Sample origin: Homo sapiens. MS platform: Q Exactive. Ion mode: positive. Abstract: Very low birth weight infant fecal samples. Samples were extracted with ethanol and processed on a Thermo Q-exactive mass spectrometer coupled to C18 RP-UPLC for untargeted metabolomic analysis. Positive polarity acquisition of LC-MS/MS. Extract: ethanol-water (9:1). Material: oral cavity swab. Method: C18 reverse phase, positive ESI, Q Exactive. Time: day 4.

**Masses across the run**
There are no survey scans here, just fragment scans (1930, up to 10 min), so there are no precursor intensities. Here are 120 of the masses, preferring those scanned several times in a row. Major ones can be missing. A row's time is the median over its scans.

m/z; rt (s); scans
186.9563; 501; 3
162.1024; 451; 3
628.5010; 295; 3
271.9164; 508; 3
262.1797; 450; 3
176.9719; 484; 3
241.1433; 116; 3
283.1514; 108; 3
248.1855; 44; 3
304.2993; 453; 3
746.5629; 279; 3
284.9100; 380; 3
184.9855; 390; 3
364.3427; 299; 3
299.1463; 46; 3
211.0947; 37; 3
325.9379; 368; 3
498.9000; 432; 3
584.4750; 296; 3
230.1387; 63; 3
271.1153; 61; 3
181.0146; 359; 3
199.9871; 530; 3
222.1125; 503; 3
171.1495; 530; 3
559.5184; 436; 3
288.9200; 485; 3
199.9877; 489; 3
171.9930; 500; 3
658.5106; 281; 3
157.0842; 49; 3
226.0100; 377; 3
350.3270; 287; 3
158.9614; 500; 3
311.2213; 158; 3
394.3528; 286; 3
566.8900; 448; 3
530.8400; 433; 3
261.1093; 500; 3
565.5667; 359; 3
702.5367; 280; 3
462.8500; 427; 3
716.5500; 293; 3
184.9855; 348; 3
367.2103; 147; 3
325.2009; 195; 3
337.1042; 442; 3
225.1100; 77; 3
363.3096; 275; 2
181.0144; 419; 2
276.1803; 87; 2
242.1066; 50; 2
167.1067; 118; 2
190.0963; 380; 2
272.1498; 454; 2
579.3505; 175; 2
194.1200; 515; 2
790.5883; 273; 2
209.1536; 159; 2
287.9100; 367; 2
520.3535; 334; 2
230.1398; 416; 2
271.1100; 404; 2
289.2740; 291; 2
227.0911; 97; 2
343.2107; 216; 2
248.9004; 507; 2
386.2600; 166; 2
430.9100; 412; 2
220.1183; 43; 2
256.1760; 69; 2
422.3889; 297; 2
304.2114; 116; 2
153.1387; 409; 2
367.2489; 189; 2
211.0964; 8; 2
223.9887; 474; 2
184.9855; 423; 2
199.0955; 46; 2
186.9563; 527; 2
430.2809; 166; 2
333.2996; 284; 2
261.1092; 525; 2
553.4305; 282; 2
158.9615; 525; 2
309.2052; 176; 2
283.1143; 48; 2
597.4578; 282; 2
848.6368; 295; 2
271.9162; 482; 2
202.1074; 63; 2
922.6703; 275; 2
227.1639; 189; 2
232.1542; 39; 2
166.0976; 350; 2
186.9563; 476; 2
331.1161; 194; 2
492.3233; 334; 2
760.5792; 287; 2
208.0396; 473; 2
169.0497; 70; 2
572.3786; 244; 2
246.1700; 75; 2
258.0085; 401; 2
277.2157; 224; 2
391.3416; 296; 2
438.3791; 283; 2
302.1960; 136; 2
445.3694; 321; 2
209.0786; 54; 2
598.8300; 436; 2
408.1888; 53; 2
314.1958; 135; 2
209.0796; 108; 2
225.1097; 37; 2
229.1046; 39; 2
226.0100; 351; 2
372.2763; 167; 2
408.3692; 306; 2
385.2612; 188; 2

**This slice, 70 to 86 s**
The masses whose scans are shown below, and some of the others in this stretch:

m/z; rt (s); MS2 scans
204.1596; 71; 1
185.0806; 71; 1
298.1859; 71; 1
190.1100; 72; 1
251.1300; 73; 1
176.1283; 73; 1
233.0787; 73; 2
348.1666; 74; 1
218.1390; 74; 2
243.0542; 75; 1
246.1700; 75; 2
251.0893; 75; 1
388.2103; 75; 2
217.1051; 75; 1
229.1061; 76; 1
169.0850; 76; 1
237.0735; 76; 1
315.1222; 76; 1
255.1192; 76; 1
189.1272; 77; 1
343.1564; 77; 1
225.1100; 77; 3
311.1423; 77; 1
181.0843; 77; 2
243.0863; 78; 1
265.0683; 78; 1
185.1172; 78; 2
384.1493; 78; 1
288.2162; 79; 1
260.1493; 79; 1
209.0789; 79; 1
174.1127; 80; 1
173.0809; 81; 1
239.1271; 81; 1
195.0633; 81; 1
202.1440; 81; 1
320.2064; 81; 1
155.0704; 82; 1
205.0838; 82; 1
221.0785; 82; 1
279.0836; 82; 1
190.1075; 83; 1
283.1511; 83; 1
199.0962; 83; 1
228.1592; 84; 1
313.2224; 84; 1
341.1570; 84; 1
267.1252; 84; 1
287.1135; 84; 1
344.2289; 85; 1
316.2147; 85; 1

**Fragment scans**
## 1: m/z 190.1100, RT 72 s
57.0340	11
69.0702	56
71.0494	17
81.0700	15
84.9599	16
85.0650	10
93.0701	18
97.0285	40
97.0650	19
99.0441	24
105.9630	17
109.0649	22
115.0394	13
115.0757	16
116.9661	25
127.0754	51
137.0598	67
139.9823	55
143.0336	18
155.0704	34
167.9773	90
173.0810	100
Low-mass fragments fit 81.0700 C6H9+, 69.0702 C5H9+.

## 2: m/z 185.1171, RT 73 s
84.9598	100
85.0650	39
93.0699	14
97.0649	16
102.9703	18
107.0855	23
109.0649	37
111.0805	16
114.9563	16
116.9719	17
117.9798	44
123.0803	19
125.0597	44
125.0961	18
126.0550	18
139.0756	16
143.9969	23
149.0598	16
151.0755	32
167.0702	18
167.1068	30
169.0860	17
Ion C10H17O3+, likely [M+H]+ of C10H16O3; structure open.
Peaks: 169.0860: C9H13O3+ (CH4 lost); 167.1068: C10H15O2+ (H2O lost); 151.0755: C9H11O2+; 139.0756: C8H11O2+ (C2H6O lost); 125.0961: C8H13O+ (C2H4O2 lost); 125.0597: C7H9O2+ (C3H8O lost); 123.0803: C8H11O+ (C2H6O2 lost); 111.0805: C7H11O+ (C3H6O2 lost); 109.0649: C7H9O+ (C3H8O2 lost); 107.0855: C8H11+ (C2H6O3 lost); 97.0649: C6H9O+ (C4H8O2 lost); 93.0699: C7H9+ (C3H8O3 lost); 85.0650: C5H9O+

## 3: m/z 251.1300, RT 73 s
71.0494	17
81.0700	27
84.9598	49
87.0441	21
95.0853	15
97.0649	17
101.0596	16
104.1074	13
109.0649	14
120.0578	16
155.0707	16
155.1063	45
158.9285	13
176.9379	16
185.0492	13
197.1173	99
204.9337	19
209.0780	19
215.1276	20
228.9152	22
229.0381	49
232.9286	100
Low-mass fragments fit 155.0707 C8H11O3+, 95.0853 C7H11+, 87.0441 C4H7O2+, 81.0700 C6H9+, 71.0494 C4H7O+.

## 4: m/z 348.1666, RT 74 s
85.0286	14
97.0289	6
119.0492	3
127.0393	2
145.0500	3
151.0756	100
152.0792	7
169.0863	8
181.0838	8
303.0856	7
Likely COc1cc(CCO)ccc1OC1OC(CO)C(O)C(O)C1O or a close isomer (C15H22O8, [M+NH4]+). Likely class: Organooxygen compounds.
Structure candidates for C15H22O8 [M+NH4]+, most likely first: COc1cc(CCO)ccc1OC1OC(CO)C(O)C(O)C1O 0.12; COc1cc(CCOC2OC(CO)C(O)C(O)C2O)ccc1O 0.08; COc1ccc(CCO)cc1OC1OC(CO)C(O)C(O)C1O (in silico) 0.03; not listed 0.77
Peaks: 169.0863: C9H13O3+; 151.0756: C9H11O2+; 97.0289: C5H5O2+; 85.0286: C4H5O2+

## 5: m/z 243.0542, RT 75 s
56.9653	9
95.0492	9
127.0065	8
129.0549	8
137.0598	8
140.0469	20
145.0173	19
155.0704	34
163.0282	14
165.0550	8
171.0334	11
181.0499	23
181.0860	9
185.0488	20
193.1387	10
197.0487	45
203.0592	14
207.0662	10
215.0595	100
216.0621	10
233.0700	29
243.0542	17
Neutral losses: CO to 215.0595, CH2O2 to 197.0487. Ranked ion formulas (unconfirmed): C8H11N4O3S+ 0.51; C10H12ClN2O3+ 0.14. If right, neutral C8H10N4O3S, [M+H]+. Under C8H11N4O3S+: fragments: 215.0595 C7H11N4O2S+, 197.0487 C7H9N4OS+, 185.0488 C6H9N4OS+, 171.0334 C5H7N4OS+, 129.0549 C6H9O3+, 95.0492 C6H7O+.

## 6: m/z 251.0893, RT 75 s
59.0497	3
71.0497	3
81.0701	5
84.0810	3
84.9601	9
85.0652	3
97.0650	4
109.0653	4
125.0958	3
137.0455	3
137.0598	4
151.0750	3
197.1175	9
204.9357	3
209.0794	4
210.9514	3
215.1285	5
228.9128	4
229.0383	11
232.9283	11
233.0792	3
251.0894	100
Neutral losses: H2O to 233.0792, C2H2O to 209.0794. Low-mass fragments fit 109.0653 C7H9O+, 85.0652 C5H9O+, 84.0810 C5H10N+, 81.0701 C6H9+, 71.0497 C4H7O+, 59.0497 C3H7O+. Often a marker: 84.0810 (lysine or pipecolate immonium); isomers are possible.

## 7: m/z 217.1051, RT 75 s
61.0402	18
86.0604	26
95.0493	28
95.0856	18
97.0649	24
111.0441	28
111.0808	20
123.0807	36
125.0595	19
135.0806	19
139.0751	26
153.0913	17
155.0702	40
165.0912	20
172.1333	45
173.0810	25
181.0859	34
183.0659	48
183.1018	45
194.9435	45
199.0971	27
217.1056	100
Ion formula probably C9H14N4NaO+. A better scan would help confirm this.

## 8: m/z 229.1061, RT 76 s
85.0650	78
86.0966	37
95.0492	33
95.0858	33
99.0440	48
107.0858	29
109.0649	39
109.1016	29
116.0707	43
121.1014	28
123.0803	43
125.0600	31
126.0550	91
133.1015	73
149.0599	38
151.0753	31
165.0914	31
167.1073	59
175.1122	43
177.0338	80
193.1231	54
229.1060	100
Low-mass fragments fit 121.1014 C9H13+, 109.1016 C8H13+, 107.0858 C8H11+, 95.0858 C7H11+, 86.0966 C5H12N+, 85.0650 C5H9O+. Often a marker: 86.0966 (leucine or isoleucine immonium); isomers are possible.

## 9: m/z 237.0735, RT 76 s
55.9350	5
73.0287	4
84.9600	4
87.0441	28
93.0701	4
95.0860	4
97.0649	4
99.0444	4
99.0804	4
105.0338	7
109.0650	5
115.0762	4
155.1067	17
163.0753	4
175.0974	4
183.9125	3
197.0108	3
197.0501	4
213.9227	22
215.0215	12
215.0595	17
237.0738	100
Low-mass fragments fit 115.0762 C6H11O2+, 99.0444 C5H7O2+, 95.0860 C7H11+, 93.0701 C7H9+, 87.0441 C4H7O2+, 73.0287 C3H5O2+.

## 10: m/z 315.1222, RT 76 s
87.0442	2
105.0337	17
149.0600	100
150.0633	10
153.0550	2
[M+H]+ of C18H18O5, probably Diethylene glycol dibenzoate, O=C(OCCOCCOC(=O)c1ccccc1)c1ccccc1.
Structure candidates for C18H18O5 [M+H]+, most likely first: Diethylene glycol dibenzoate, O=C(OCCOCCOC(=O)c1ccccc1)c1ccccc1 0.84; not listed 0.16
Peaks: 149.0600: C9H9O2+; 105.0337: C7H5O+ benzoyl

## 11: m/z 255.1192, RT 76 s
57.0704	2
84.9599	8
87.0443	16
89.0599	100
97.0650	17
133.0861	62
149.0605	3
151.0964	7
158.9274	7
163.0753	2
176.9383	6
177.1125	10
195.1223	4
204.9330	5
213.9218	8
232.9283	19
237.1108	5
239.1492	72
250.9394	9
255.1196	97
Ion C11H20NaO5+, likely [M+Na]+ of C11H20O5; structure open. A better scan would help confirm this.
Peaks: 255.1196: C11H20NaO5+ (precursor); 237.1108: C11H18NaO4+ (H2O lost); 177.1125: C8H17O4+ (C3H3NaO lost); 151.0964: C6H15O4+; 133.0861: C6H13O3+; 97.0650: C6H9O+; 89.0599: C4H9O2+; 87.0443: C4H7O2+

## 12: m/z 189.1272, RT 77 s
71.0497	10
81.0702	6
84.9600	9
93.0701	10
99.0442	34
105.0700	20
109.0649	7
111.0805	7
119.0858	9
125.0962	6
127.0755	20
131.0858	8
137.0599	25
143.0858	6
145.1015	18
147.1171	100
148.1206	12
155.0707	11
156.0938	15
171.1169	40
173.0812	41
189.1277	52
Ion formula probably C13H17O+.
Peaks: 189.1277: C13H17O+ (precursor); 171.1169: C13H15+ (H2O lost); 156.0938: C12H12+•; 147.1171: C11H15+ (C2H2O lost); 145.1015: C11H13+ (C2H4O lost); 143.0858: C11H11+ (C2H6O lost); 131.0858: C10H11+ (C3H6O lost); 125.0962: C8H13O+ (C5H4 lost); 119.0858: C9H11+ (C4H6O lost); 111.0805: C7H11O+ (C6H6 lost); 109.0649: C7H9O+ (C6H8 lost); 105.0700: C8H9+ (C5H8O lost); 93.0701: C7H9+ (C6H8O lost); 81.0702: C6H9+; 71.0497: C4H7O+

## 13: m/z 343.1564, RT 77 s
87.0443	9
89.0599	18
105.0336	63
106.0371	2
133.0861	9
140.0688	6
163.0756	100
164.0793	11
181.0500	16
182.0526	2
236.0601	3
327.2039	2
Tentatively Di(propylene glycol) dibenzoate, CC(COCC(C)OC(=O)c1ccccc1)OC(=O)c1ccccc1 or a related isomer (C20H22O5, [M+H]+). A better scan would help confirm this.
Structure candidates for C20H22O5 [M+H]+, most likely first: Di(propylene glycol) dibenzoate, CC(COCC(C)OC(=O)c1ccccc1)OC(=O)c1ccccc1 0.44; 2-(2-benzoyloxypropoxy)propyl benzoate, CC(COC(=O)c1ccccc1)OCC(C)OC(=O)c1ccccc1 0.08; 3-(3-benzoyloxypropoxy)propyl benzoate, O=C(OCCCOCCCOC(=O)c1ccccc1)c1ccccc1 0.07; 2-(1-benzoyloxypropan-2-yloxy)propyl benzoate, CC(COC(=O)c1ccccc1)OC(C)COC(=O)c1ccccc1 0.06; not listed 0.35
Peaks: 181.0500: C9H9O4+; 163.0756: C10H11O2+; 105.0336: C7H5O+; 87.0443: C4H7O2+

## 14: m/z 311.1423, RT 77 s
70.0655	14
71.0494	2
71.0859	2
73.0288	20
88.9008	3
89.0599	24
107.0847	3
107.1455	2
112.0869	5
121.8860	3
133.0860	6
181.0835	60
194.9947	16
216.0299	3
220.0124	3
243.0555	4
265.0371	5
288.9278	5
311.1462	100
Low-mass fragments fit 89.0599 C4H9O2+, 73.0288 C3H5O2+, 70.0655 C4H8N+. Often a marker: 89.0599 (polyethylene glycol unit), 70.0655 (proline immonium); isomers are possible.

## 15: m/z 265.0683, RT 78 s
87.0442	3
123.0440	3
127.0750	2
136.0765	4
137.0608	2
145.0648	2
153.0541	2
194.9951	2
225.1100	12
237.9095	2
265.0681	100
Ion formula C11H14NaO6+; adduct and structure open. This ion alone may not settle the call.

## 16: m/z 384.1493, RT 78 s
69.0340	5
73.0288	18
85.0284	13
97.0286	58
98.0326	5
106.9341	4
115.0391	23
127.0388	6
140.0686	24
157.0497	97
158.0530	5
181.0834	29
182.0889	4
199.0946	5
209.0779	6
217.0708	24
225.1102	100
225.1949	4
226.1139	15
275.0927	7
Ion C14H26NO11+, likely [M+NH4]+ of C14H22O11; structure open. A better scan would help confirm this.
Peaks: 217.0708: C9H13O6+; 157.0497: C7H9O4+; 127.0388: C6H7O3+; 115.0391: C5H7O3+; 97.0286: C5H5O2+; 85.0284: C4H5O2+; 73.0288: C3H5O2+; 69.0340: C4H5O+

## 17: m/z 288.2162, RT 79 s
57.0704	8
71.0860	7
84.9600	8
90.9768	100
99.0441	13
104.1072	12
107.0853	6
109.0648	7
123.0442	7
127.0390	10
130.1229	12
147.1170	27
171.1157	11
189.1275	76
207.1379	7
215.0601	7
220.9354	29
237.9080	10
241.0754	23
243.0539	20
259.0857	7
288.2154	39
Ion formula probably C15H30NO4+. A better scan would help confirm this.

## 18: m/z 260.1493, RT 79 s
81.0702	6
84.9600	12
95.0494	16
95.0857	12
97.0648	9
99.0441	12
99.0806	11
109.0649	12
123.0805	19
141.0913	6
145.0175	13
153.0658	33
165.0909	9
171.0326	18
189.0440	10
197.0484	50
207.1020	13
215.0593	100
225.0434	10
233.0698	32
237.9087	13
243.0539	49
Ion formula probably C12H22NO5+. A better scan would help confirm this. Some main peaks are unassigned, so the spectrum may be mixed.

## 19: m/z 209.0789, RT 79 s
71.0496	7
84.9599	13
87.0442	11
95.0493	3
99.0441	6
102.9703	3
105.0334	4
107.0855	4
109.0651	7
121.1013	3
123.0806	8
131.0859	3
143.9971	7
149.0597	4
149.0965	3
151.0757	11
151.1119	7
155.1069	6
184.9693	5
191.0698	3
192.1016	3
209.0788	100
Ion C9H14NaO4+, likely [M+Na]+ of C9H14O4; structure open. This ion alone may not settle the call.
Peaks: 209.0788: C9H14NaO4+ (precursor); 151.0757: C9H11O2+; 149.0597: C9H9O2+; 123.0806: C8H11O+ (CH3NaO3 lost); 109.0651: C7H9O+; 107.0855: C8H11+; 105.0334: C7H5O+; 99.0441: C5H7O2+; 95.0493: C6H7O+; 87.0442: C4H7O2+; 71.0496: C4H7O+

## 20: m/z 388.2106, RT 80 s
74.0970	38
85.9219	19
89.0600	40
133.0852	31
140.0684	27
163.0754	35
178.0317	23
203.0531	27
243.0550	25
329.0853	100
Ion formula probably C22H30NO5+.

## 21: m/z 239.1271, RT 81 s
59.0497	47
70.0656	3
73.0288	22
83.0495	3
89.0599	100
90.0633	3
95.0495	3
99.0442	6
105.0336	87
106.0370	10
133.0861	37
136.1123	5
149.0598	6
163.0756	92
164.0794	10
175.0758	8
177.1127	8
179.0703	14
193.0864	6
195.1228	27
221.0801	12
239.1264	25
Ion C13H19O4+, likely [M+H]+ of C13H18O4; structure open. A better scan would help confirm this.
Peaks: 239.1264: C13H19O4+ (precursor); 193.0864: C11H13O3+ (C2H6O lost); 179.0703: C10H11O3+ (C3H8O lost); 175.0758: C11H11O2+; 163.0756: C10H11O2+ (C3H8O2 lost); 149.0598: C9H9O2+ (C4H10O2 lost); 133.0861: C6H13O3+; 105.0336: C7H5O+; 99.0442: C5H7O2+; 89.0599: C4H9O2+; 73.0288: C3H5O2+; 59.0497: C3H7O+

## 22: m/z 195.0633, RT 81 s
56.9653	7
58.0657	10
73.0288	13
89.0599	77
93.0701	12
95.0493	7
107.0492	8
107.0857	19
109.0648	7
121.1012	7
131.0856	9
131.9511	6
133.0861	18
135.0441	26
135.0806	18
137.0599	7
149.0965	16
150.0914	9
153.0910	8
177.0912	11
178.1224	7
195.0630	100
Ion formula probably C8H12NaO4+. A better scan would help confirm this.
Peaks: 195.0630: C8H12NaO4+ (precursor); 137.0599: C8H9O2+; 135.0441: C8H7O2+; 109.0648: C7H9O+ (CH3NaO3 lost); 107.0492: C7H7O+; 95.0493: C6H7O+; 93.0701: C7H9+; 89.0599: C4H9O2+; 73.0288: C3H5O2+

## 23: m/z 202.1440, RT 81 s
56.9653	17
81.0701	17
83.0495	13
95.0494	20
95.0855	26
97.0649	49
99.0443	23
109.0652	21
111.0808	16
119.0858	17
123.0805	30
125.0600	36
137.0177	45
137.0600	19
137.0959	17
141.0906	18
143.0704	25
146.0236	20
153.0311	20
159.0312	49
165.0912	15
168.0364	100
Appears at about the same time as scan 2, and together they fit one molecule, C10H16O3, as [M+H]+ there and [M+NH4]+ here. That would make the ion C10H20NO3+.
Peaks: 143.0704: C7H11O3+ (C3H9N lost); 141.0906: C8H13O2+ (C2H7NO lost); 137.0959: C9H13O+; 125.0600: C7H9O2+; 123.0805: C8H11O+; 119.0858: C9H11+; 111.0808: C7H11O+ (C3H9NO2 lost); 109.0652: C7H9O+; 99.0443: C5H7O2+; 97.0649: C6H9O+; 95.0855: C7H11+; 95.0494: C6H7O+; 83.0495: C5H7O+; 81.0701: C6H9+

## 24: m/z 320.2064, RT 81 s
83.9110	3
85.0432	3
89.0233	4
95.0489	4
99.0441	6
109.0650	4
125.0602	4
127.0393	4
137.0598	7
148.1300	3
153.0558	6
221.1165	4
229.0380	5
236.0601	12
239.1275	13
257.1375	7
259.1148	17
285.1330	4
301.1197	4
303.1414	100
Ion formula probably C15H30NO6+. A better scan would help confirm this. Some main peaks are unassigned, so the spectrum may be mixed.

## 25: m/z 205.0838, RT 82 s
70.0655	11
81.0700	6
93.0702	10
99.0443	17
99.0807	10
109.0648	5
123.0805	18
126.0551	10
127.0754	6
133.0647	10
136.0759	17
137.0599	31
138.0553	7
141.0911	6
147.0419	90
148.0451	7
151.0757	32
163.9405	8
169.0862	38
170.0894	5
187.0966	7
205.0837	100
Low-mass fragments fit 138.0553 C7H8NO2+, 93.0702 C7H9+, 81.0700 C6H9+, 70.0655 C4H8N+.

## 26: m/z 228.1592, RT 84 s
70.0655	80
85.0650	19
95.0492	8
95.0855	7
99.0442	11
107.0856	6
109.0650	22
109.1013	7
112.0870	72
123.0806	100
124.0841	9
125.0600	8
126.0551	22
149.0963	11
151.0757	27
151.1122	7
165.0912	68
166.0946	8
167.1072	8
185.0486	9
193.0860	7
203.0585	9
Ion formula C12H22NO3+; adduct and structure open.
Peaks: 167.1072: C10H15O2+ (C2H7NO lost); 165.0912: C10H13O2+; 151.1122: C10H15O+ (C2H7NO2 lost); 151.0757: C9H11O2+; 149.0963: C10H13O+; 125.0600: C7H9O2+; 123.0806: C8H11O+; 109.1013: C8H13+; 109.0650: C7H9O+; 107.0856: C8H11+; 99.0442: C5H7O2+; 95.0855: C7H11+; 95.0492: C6H7O+; 85.0650: C5H9O+

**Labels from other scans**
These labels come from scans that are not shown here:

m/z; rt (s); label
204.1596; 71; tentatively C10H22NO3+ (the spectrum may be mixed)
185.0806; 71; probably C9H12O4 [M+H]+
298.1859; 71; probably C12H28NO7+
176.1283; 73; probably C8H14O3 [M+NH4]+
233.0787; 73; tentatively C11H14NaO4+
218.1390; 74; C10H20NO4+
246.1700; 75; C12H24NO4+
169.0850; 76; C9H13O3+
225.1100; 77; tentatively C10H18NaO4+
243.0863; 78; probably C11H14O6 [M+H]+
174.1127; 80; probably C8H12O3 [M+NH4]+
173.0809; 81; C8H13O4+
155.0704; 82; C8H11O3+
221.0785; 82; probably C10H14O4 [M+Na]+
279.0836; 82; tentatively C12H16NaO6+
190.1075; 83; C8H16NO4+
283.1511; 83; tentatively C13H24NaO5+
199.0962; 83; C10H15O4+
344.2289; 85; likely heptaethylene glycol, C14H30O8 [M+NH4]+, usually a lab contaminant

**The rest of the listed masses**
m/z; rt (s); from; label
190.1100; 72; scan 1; unknown
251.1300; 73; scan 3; unknown
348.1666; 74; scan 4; likely COc1cc(CCO)ccc1OC1OC(CO)C(O)C(O)C1O or an isomer, C15H22O8 [M+NH4]+
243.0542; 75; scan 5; unknown
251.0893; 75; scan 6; unknown
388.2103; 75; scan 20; tentatively C22H30NO5+
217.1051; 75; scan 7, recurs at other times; tentatively C9H14N4NaO+ (perhaps background, or a peak's tail)
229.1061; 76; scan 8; unknown
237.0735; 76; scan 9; unknown
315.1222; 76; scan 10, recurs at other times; likely Diethylene glycol dibenzoate, C18H18O5 [M+H]+, usually a lab contaminant (perhaps background, or a peak's tail)
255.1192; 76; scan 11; probably C11H20O5 [M+Na]+
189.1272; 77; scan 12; tentatively C13H17O+
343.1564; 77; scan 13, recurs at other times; tentatively Di(propylene glycol) dibenzoate or an isomer, C20H22O5 [M+H]+, usually a lab contaminant (perhaps background, or a peak's tail)
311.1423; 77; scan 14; unknown
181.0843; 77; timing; probably [M+Na]+ of the molecule that gives 176.1283 (C8H14O3)
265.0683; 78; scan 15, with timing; probably [M+Na]+ of the molecule that gives 243.0863 (C11H14O6)
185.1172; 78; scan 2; probably C10H16O3 [M+H]+
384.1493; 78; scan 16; probably C14H22O11 [M+NH4]+
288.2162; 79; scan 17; tentatively C15H30NO4+
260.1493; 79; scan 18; tentatively C12H22NO5+ (the spectrum may be mixed)
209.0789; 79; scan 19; probably C9H14O4 [M+Na]+
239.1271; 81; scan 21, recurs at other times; probably C13H18O4 [M+H]+ (perhaps background, or a peak's tail)
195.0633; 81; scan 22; tentatively C8H12NaO4+
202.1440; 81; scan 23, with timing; probably [M+NH4]+ of the molecule that gives 185.1172 (C10H16O3)
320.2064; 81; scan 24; tentatively C15H30NO6+ (the spectrum may be mixed)
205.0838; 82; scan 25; unknown
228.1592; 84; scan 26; C12H22NO3+
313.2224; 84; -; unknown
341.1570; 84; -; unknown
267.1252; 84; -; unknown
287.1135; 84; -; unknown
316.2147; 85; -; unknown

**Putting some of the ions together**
- At 73 s, 2 masses probably come from one molecule, C8H14O3: 176.1283 [M+NH4]+ and 181.0843 [M+Na]+.
- At 78 s, 2 masses probably come from one molecule, C11H14O6: 243.0863 [M+H]+ and 265.0683 [M+Na]+.
- At 78 s, 2 masses probably come from one molecule, C10H16O3: 185.1172 [M+H]+ and 202.1440 [M+NH4]+.